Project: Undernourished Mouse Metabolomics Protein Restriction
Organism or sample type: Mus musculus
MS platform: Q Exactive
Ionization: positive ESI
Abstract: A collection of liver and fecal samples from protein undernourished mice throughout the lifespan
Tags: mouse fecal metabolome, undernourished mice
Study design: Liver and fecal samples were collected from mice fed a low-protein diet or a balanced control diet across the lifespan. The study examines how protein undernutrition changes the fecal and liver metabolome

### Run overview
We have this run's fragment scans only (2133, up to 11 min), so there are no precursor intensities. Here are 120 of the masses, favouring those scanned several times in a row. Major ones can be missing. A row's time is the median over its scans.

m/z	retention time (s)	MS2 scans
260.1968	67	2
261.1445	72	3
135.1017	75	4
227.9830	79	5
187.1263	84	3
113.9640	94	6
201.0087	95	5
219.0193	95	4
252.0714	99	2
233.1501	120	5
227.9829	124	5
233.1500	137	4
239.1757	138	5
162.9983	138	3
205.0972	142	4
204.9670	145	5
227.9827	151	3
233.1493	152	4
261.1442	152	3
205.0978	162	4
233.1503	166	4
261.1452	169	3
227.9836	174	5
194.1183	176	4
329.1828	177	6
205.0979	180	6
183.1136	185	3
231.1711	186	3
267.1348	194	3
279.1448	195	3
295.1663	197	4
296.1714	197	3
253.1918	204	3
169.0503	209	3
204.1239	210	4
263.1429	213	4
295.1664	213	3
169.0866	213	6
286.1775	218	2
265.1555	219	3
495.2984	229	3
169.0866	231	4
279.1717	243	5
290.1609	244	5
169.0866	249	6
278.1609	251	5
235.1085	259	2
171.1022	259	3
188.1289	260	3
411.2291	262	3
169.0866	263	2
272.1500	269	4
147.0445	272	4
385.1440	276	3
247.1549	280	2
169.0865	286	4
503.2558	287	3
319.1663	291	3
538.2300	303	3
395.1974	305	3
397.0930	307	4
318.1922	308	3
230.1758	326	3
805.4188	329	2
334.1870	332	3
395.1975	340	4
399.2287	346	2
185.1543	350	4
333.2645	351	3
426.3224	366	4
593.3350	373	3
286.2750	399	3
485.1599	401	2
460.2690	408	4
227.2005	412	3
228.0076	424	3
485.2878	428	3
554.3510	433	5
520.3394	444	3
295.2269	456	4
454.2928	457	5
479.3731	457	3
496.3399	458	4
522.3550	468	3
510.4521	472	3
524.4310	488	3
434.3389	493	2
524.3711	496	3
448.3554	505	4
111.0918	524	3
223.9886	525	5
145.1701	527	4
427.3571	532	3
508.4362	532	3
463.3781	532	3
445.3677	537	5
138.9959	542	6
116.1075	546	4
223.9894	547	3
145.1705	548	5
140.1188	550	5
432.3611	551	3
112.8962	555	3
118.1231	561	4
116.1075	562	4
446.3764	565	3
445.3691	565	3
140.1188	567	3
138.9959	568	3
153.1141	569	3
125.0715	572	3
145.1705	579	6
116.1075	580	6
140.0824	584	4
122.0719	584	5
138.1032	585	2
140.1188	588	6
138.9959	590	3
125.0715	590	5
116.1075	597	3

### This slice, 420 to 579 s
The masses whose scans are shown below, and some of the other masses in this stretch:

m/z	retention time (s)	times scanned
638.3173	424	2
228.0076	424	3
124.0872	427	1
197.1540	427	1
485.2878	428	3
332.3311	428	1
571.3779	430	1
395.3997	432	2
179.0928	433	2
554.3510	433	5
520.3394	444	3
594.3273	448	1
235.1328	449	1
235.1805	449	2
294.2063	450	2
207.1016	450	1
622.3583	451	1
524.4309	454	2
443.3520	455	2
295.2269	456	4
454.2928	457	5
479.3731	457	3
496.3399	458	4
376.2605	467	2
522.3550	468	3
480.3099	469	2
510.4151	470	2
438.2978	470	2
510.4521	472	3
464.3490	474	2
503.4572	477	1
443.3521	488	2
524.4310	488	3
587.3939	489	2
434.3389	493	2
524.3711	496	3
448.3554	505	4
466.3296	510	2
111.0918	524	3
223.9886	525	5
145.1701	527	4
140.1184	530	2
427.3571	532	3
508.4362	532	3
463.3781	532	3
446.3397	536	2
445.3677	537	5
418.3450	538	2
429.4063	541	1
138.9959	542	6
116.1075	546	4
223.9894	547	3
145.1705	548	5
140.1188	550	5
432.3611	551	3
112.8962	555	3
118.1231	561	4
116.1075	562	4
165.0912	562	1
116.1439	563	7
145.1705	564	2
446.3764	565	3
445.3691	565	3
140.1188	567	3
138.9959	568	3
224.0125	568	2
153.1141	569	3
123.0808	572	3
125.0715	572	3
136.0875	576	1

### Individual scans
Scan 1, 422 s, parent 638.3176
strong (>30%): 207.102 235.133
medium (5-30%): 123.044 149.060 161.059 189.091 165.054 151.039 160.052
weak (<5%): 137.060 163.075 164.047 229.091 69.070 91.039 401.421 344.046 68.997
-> Ion C32H48NO12+, likely [M+NH4]+ of C32H44O12; structure open. (p = 0.94).
Peak formulas, by exact mass:
- 235.133: C14H19O3+
- 207.102: C12H15O3+
- 189.091: C12H13O2+
- 165.054: C9H9O3+
- 161.059: C10H9O2+
- 151.039: C8H7O3+
- 149.060: C9H9O2+
- 137.060: C8H9O2+
- 123.044: C7H7O2+

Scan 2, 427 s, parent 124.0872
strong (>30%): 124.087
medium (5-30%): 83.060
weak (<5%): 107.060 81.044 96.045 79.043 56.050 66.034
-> Ion formula C6H10N3+; adduct and structure open. (p = 1.00).
Peak formulas, by exact mass:
- 124.087: precursor
- 107.060: C6H7N2+ (loss of NH3)
- 83.060: C4H7N2+ (loss of C2H3N)
- 81.044: C4H5N2+ (loss of C2H5N)
- 66.034: C4H4N+ (loss of C2H6N2)
- 56.050: C3H6N+ (loss of C3H4N2)

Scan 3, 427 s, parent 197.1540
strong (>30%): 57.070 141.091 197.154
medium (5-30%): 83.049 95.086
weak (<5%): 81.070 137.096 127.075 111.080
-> Ion C12H21O2+, likely [M+H]+ of C12H20O2; structure open. (p = 0.95).
Peak formulas, by exact mass:
- 197.154: precursor
- 141.091: C8H13O2+ (loss of C4H8)
- 137.096: C9H13O+ (loss of C3H8O)
- 95.086: C7H11+
- 83.049: C5H7O+
- 81.070: C6H9+
- 57.070: C4H9+
Ranked candidates for C12H20O2 [M+H]+:
- 2-tert-butyl-5,5-dimethylcyclohexane-1,3-dione, CC1(C)CC(=O)C(C(C)(C)C)C(=O)C1: 44%
- 5,5-dimethyl-3-(2-methylpropoxy)cyclohex-2-en-1-one, CC(C)COC1=CC(=O)CC(C)(C)C1: 6%
- not listed: 50%

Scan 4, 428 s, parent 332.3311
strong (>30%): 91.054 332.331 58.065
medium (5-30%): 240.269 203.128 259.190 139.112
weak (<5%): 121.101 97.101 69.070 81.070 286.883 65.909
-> [M]+ of C23H42N: Benzyl-dimethyl-tetradecylammonium, CCCCCCCCCCCCCC[N+](C)(C)Cc1ccccc1, or an isomer much like it. (p = 0.98). Likely class: Benzene and substituted derivatives.
Peak formulas, by exact mass:
- 332.331: precursor
- 240.269: C16H34N+ (loss of C7H8)
- 121.101: C9H13+
- 97.101: C7H13+
- 91.054: C7H7+
- 58.065: C3H8N+

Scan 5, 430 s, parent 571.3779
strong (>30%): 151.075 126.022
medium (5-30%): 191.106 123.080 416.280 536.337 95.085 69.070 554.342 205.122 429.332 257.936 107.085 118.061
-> Ion C30H55N2O6S+, likely [M+NH4]+ of C30H51NO6S; structure open. (p = 0.98). Likely class: Prenol lipids.
Peak formulas, by exact mass:
- 536.337: C30H50NO5S+ (loss of H2O + NH3)
- 416.280: C22H42NO4S+
- 205.122: C13H17O2+
- 191.106: C12H15O2+
- 151.075: C9H11O2+
- 126.022: C2H8NO3S+
- 123.080: C8H11O+
- 107.085: C8H11+
- 95.085: C7H11+
- 69.070: C5H9+
Ranked candidates for C30H51NO6S [M+NH4]+:
- Cc1c(O)cc2c(c1C)OC(C)(CCCC(C)CCCC(C)CCCC(C)C(=O)NCCS(=O)(=O)O)CC2 (in silico): 20%
- not listed: 80%

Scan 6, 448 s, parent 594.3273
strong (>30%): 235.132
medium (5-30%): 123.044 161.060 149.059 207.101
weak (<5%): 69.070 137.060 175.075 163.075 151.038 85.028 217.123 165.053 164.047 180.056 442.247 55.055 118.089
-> Ranked ion formulas (unconfirmed): C31H48NO10+, score 0.17.

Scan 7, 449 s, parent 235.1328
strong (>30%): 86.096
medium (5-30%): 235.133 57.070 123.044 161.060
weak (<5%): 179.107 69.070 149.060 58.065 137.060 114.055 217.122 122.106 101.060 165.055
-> Fragments with one fitting formula: 86.096 C5H12N+, 57.070 C4H9+.

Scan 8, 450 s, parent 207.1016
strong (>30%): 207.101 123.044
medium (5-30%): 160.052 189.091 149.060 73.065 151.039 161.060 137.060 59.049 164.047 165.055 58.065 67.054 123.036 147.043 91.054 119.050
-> Ion formula C12H15O3+; adduct and structure open. (p = 1.00).
Peak formulas, by exact mass:
- 207.101: precursor
- 189.091: C12H13O2+ (loss of H2O)
- 165.055: C9H9O3+ (loss of C3H6)
- 161.060: C10H9O2+ (loss of C2H6O)
- 151.039: C8H7O3+ (loss of C4H8)
- 149.060: C9H9O2+ (loss of C3H6O)
- 147.043: C9H7O2+ (loss of C3H8O)
- 137.060: C8H9O2+ (loss of C4H6O)
- 123.044: C7H7O2+ (loss of C5H8O)
- 119.050: C8H7O+ (loss of C4H8O2)
- 91.054: C7H7+
- 73.065: C4H9O+
- 67.054: C5H7+
- 59.049: C3H7O+

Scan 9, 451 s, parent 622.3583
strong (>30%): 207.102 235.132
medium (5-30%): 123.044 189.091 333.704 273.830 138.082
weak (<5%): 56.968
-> Ranked ion formulas (unconfirmed): C33H52NO10+, score 0.11.

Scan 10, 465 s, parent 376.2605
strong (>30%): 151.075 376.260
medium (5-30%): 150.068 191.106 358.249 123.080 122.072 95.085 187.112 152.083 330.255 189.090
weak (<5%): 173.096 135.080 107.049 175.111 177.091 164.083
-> Ion C21H34N3O3+, likely [M+H]+ of C21H33N3O3; structure open. (p = 0.71).
Peak formulas, by exact mass:
- 376.260: precursor
- 358.249: C21H32N3O2+ (loss of H2O)
- 330.255: C20H32N3O+ (loss of CH2O2)
- 191.106: C12H15O2+
- 189.090: C12H13O2+
- 187.112: C13H15O+
- 173.096: C12H13O+
- 151.075: C9H11O2+
- 135.080: C9H11O+
- 123.080: C8H11O+
- 122.072: C6H8N3+
- 95.085: C7H11+

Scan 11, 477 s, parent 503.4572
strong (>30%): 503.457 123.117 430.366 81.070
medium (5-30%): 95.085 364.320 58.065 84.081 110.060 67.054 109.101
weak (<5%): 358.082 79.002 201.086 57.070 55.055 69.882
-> Ion formula C32H59N2O2+; adduct and structure open. (p = 0.99).
Peak formulas, by exact mass:
- 503.457: precursor
- 430.366: C28H48NO2+ (loss of C4H11N)
- 364.320: C23H42NO2+
- 123.117: C9H15+
- 110.060: C6H8NO+
- 109.101: C8H13+
- 95.085: C7H11+
- 84.081: C5H10N+
- 81.070: C6H9+
- 67.054: C5H7+
- 58.065: C3H8N+
- 57.070: C4H9+
- 55.055: C4H7+

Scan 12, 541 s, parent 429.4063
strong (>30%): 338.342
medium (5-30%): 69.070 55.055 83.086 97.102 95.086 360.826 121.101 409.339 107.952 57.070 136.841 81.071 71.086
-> Ion formula C25H53N2O3+; adduct and structure open. (p = 0.97).
Peak formulas, by exact mass:
- 338.342: C22H44NO+ (loss of C3H9NO2)
- 121.101: C9H13+
- 97.102: C7H13+
- 95.086: C7H11+
- 83.086: C6H11+
- 81.071: C6H9+
- 71.086: C5H11+
- 69.070: C5H9+
- 57.070: C4H9+
- 55.055: C4H7+

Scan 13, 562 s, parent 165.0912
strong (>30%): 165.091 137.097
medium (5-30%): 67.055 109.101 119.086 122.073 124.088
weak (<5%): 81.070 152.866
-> Ion formula C10H13O2+; adduct and structure open. (p = 1.00).
Peak formulas, by exact mass:
- 165.091: precursor
- 137.097: C9H13O+ (loss of CO)
- 119.086: C9H11+ (loss of CH2O2)
- 109.101: C8H13+ (loss of C2O2)
- 81.070: C6H9+ (loss of C4H4O2)
- 67.055: C5H7+ (loss of C5H6O2)

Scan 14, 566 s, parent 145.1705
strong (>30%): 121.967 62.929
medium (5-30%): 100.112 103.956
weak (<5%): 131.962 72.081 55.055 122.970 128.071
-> Ion C8H21N2+, likely [M+H]+ of C8H20N2; structure open. Some main peaks are unassigned, so the spectrum may be mixed.

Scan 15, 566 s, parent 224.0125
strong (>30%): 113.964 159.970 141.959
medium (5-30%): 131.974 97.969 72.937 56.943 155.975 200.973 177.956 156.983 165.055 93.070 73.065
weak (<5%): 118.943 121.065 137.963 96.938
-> Reads as inorganic or metal-containing ion. (p = 0.80)

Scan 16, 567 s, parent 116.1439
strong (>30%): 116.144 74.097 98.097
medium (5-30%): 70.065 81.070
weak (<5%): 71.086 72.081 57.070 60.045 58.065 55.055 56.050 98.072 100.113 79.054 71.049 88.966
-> Ion C7H18N+, likely [M+H]+ of C7H17N; structure open.

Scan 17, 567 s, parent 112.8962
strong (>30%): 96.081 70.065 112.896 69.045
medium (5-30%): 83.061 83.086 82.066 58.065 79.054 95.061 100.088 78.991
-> No annotation.

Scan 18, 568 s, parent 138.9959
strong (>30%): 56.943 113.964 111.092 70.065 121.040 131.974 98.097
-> Reads as inorganic or metal-containing ion. (p = 0.80)

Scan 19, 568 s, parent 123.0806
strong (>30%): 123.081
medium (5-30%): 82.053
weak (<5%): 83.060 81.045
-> Ion formula probably C8H11O+. This scan alone may not settle the call.

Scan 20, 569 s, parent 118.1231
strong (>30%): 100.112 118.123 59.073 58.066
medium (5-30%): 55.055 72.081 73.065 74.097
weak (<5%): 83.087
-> [M+H]+ of C6H15NO, probably N,N-Diethylethanolamine, CCN(CC)CCO. (p = 0.84). Likely class: Organonitrogen compounds.
Peak formulas, by exact mass:
- 118.123: precursor
- 100.112: C6H14N+ (loss of H2O)
- 74.097: C4H12N+ (loss of C2H4O)
- 73.065: C4H9O+ (loss of C2H7N)
- 72.081: C4H10N+ (loss of C2H6O)
- 58.066: C3H8N+ (loss of C3H8O)
- 55.055: C4H7+
Ranked candidates for C6H15NO [M+H]+:
- N,N-Diethylethanolamine, CCN(CC)CCO: 84%
- not listed: 16%

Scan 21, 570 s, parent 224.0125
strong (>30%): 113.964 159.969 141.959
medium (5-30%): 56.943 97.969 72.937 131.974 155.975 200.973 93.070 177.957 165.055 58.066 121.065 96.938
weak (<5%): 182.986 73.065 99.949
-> Reads as inorganic or metal-containing ion. (p = 0.80)

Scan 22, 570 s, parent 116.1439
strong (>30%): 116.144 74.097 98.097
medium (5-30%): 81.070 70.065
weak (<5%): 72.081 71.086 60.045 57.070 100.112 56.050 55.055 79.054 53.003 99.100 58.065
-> Ion C7H18N+, likely [M+H]+ of C7H17N; structure open.

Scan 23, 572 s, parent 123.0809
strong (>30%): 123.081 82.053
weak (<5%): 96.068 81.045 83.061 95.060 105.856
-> Ion formula C8H11O+; adduct and structure open. This scan alone may not settle the call.

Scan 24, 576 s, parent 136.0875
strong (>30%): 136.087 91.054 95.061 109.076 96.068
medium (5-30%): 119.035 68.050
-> Ion formula C7H10N3+; adduct and structure open. (p = 1.00).
Peak formulas, by exact mass:
- 136.087: precursor
- 109.076: C6H9N2+ (loss of HCN)
- 95.061: C5H7N2+ (loss of C2H3N)
- 68.050: C4H6N+ (loss of C3H4N2)

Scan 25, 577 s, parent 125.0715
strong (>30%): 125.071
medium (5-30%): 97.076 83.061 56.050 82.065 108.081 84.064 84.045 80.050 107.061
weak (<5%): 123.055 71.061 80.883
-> Ion C6H9N2O+, likely [M+H]+ of C6H8N2O; structure open. (p = 0.74).
Peak formulas, by exact mass:
- 125.071: precursor
- 107.061: C6H7N2+ (loss of H2O)
- 97.076: C5H9N2+ (loss of CO)
- 84.045: C4H6NO+ (loss of C2H3N)
- 83.061: C4H7N2+ (loss of C2H2O)
- 82.065: C5H8N+ (loss of HNCO)
- 80.050: C5H6N+ (loss of CH3NO)
- 71.061: C3H7N2+ (loss of C3H2O)
- 56.050: C3H6N+ (loss of C3H3NO)

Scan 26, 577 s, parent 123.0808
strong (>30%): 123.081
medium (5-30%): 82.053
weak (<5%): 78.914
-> Ion formula probably C8H11O+.

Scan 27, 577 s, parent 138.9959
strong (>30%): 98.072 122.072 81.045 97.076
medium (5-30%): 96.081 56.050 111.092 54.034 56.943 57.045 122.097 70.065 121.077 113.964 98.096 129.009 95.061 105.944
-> Reads as iron adduct ion (FeC4H7N2+). This scan alone may not settle the call. (p = 0.89)

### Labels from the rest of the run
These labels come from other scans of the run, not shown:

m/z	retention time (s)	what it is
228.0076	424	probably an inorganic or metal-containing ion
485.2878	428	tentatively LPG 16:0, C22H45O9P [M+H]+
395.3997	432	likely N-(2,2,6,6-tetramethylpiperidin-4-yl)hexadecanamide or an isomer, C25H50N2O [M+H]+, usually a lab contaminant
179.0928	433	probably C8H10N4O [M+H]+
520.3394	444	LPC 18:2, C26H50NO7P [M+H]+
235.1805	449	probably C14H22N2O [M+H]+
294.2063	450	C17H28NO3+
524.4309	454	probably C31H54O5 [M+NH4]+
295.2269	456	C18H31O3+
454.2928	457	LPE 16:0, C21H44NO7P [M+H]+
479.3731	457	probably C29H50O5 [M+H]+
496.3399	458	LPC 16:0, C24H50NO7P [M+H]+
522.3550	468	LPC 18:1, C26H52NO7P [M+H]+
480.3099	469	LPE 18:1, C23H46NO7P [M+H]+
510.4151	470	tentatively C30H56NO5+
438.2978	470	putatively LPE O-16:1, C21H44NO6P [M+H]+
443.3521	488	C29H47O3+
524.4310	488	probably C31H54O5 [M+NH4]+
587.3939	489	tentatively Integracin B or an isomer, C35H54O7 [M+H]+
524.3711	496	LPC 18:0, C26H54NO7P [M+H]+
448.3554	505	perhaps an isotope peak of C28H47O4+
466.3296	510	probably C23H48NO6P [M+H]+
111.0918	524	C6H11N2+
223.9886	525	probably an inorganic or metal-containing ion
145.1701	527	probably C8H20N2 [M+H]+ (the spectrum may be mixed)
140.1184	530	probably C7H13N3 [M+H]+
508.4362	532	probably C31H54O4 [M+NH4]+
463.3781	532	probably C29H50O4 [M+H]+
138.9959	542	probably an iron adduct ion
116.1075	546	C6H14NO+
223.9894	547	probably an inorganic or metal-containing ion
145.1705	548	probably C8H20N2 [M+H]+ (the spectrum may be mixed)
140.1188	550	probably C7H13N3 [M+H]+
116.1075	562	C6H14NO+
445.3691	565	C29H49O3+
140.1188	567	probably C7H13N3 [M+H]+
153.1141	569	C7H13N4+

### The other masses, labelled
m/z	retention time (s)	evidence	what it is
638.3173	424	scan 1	probably C32H44O12 [M+NH4]+
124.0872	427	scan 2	C6H10N3+
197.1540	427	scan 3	probably C12H20O2 [M+H]+
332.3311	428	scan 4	Benzyl-dimethyl-tetradecylammonium or an isomer, C23H42N [M]+, usually a lab contaminant
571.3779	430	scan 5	probably C30H51NO6S [M+NH4]+
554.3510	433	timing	probably [M+H]+ of the molecule that gives 571.3779 (C30H51NO6S)
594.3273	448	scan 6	no label
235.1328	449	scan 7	no label
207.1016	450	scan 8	C12H15O3+
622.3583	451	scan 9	no label
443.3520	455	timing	probably [M+H-2H2O]+ of the molecule that gives 479.3731 (C29H50O5)
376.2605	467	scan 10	probably C21H33N3O3 [M+H]+
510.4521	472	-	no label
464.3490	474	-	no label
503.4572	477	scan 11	C32H59N2O2+
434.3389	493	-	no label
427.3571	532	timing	probably [M+H-2H2O]+ of the molecule that gives 463.3781 (C29H50O4)
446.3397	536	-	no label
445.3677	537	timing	probably [M+H-H2O]+ of the molecule that gives 463.3781 (C29H50O4)
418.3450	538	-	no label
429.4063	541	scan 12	C25H53N2O3+
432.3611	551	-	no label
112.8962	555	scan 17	no label
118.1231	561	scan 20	likely N,N-Diethylethanolamine, C6H15NO [M+H]+, usually a lab contaminant
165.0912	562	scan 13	C10H13O2+
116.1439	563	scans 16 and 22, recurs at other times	probably C7H17N [M+H]+ (perhaps background, or a peak's tail)
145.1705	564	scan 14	probably C8H20N2 [M+H]+ (the spectrum may be mixed)
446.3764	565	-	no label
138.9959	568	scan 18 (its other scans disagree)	probably an inorganic or metal-containing ion
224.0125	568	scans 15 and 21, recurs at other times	probably an inorganic or metal-containing ion (perhaps background, or a peak's tail)
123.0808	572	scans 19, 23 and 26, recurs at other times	tentatively C8H11O+ (perhaps background, or a peak's tail)
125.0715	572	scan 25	probably C6H8N2O [M+H]+
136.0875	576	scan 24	C7H10N3+

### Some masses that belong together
- At 430 s, 2 masses probably come from one molecule, C30H51NO6S: 571.3779 [M+NH4]+ and 554.3510 [M+H]+.
- At 457 s, 2 masses probably come from one molecule, C29H50O5: 479.3731 [M+H]+ and 443.3520 [M+H-2H2O]+.
- At 532 s, 3 masses probably come from one molecule, C29H50O4: 463.3781 [M+H]+, 445.3677 [M+H-H2O]+ and 427.3571 [M+H-2H2O]+.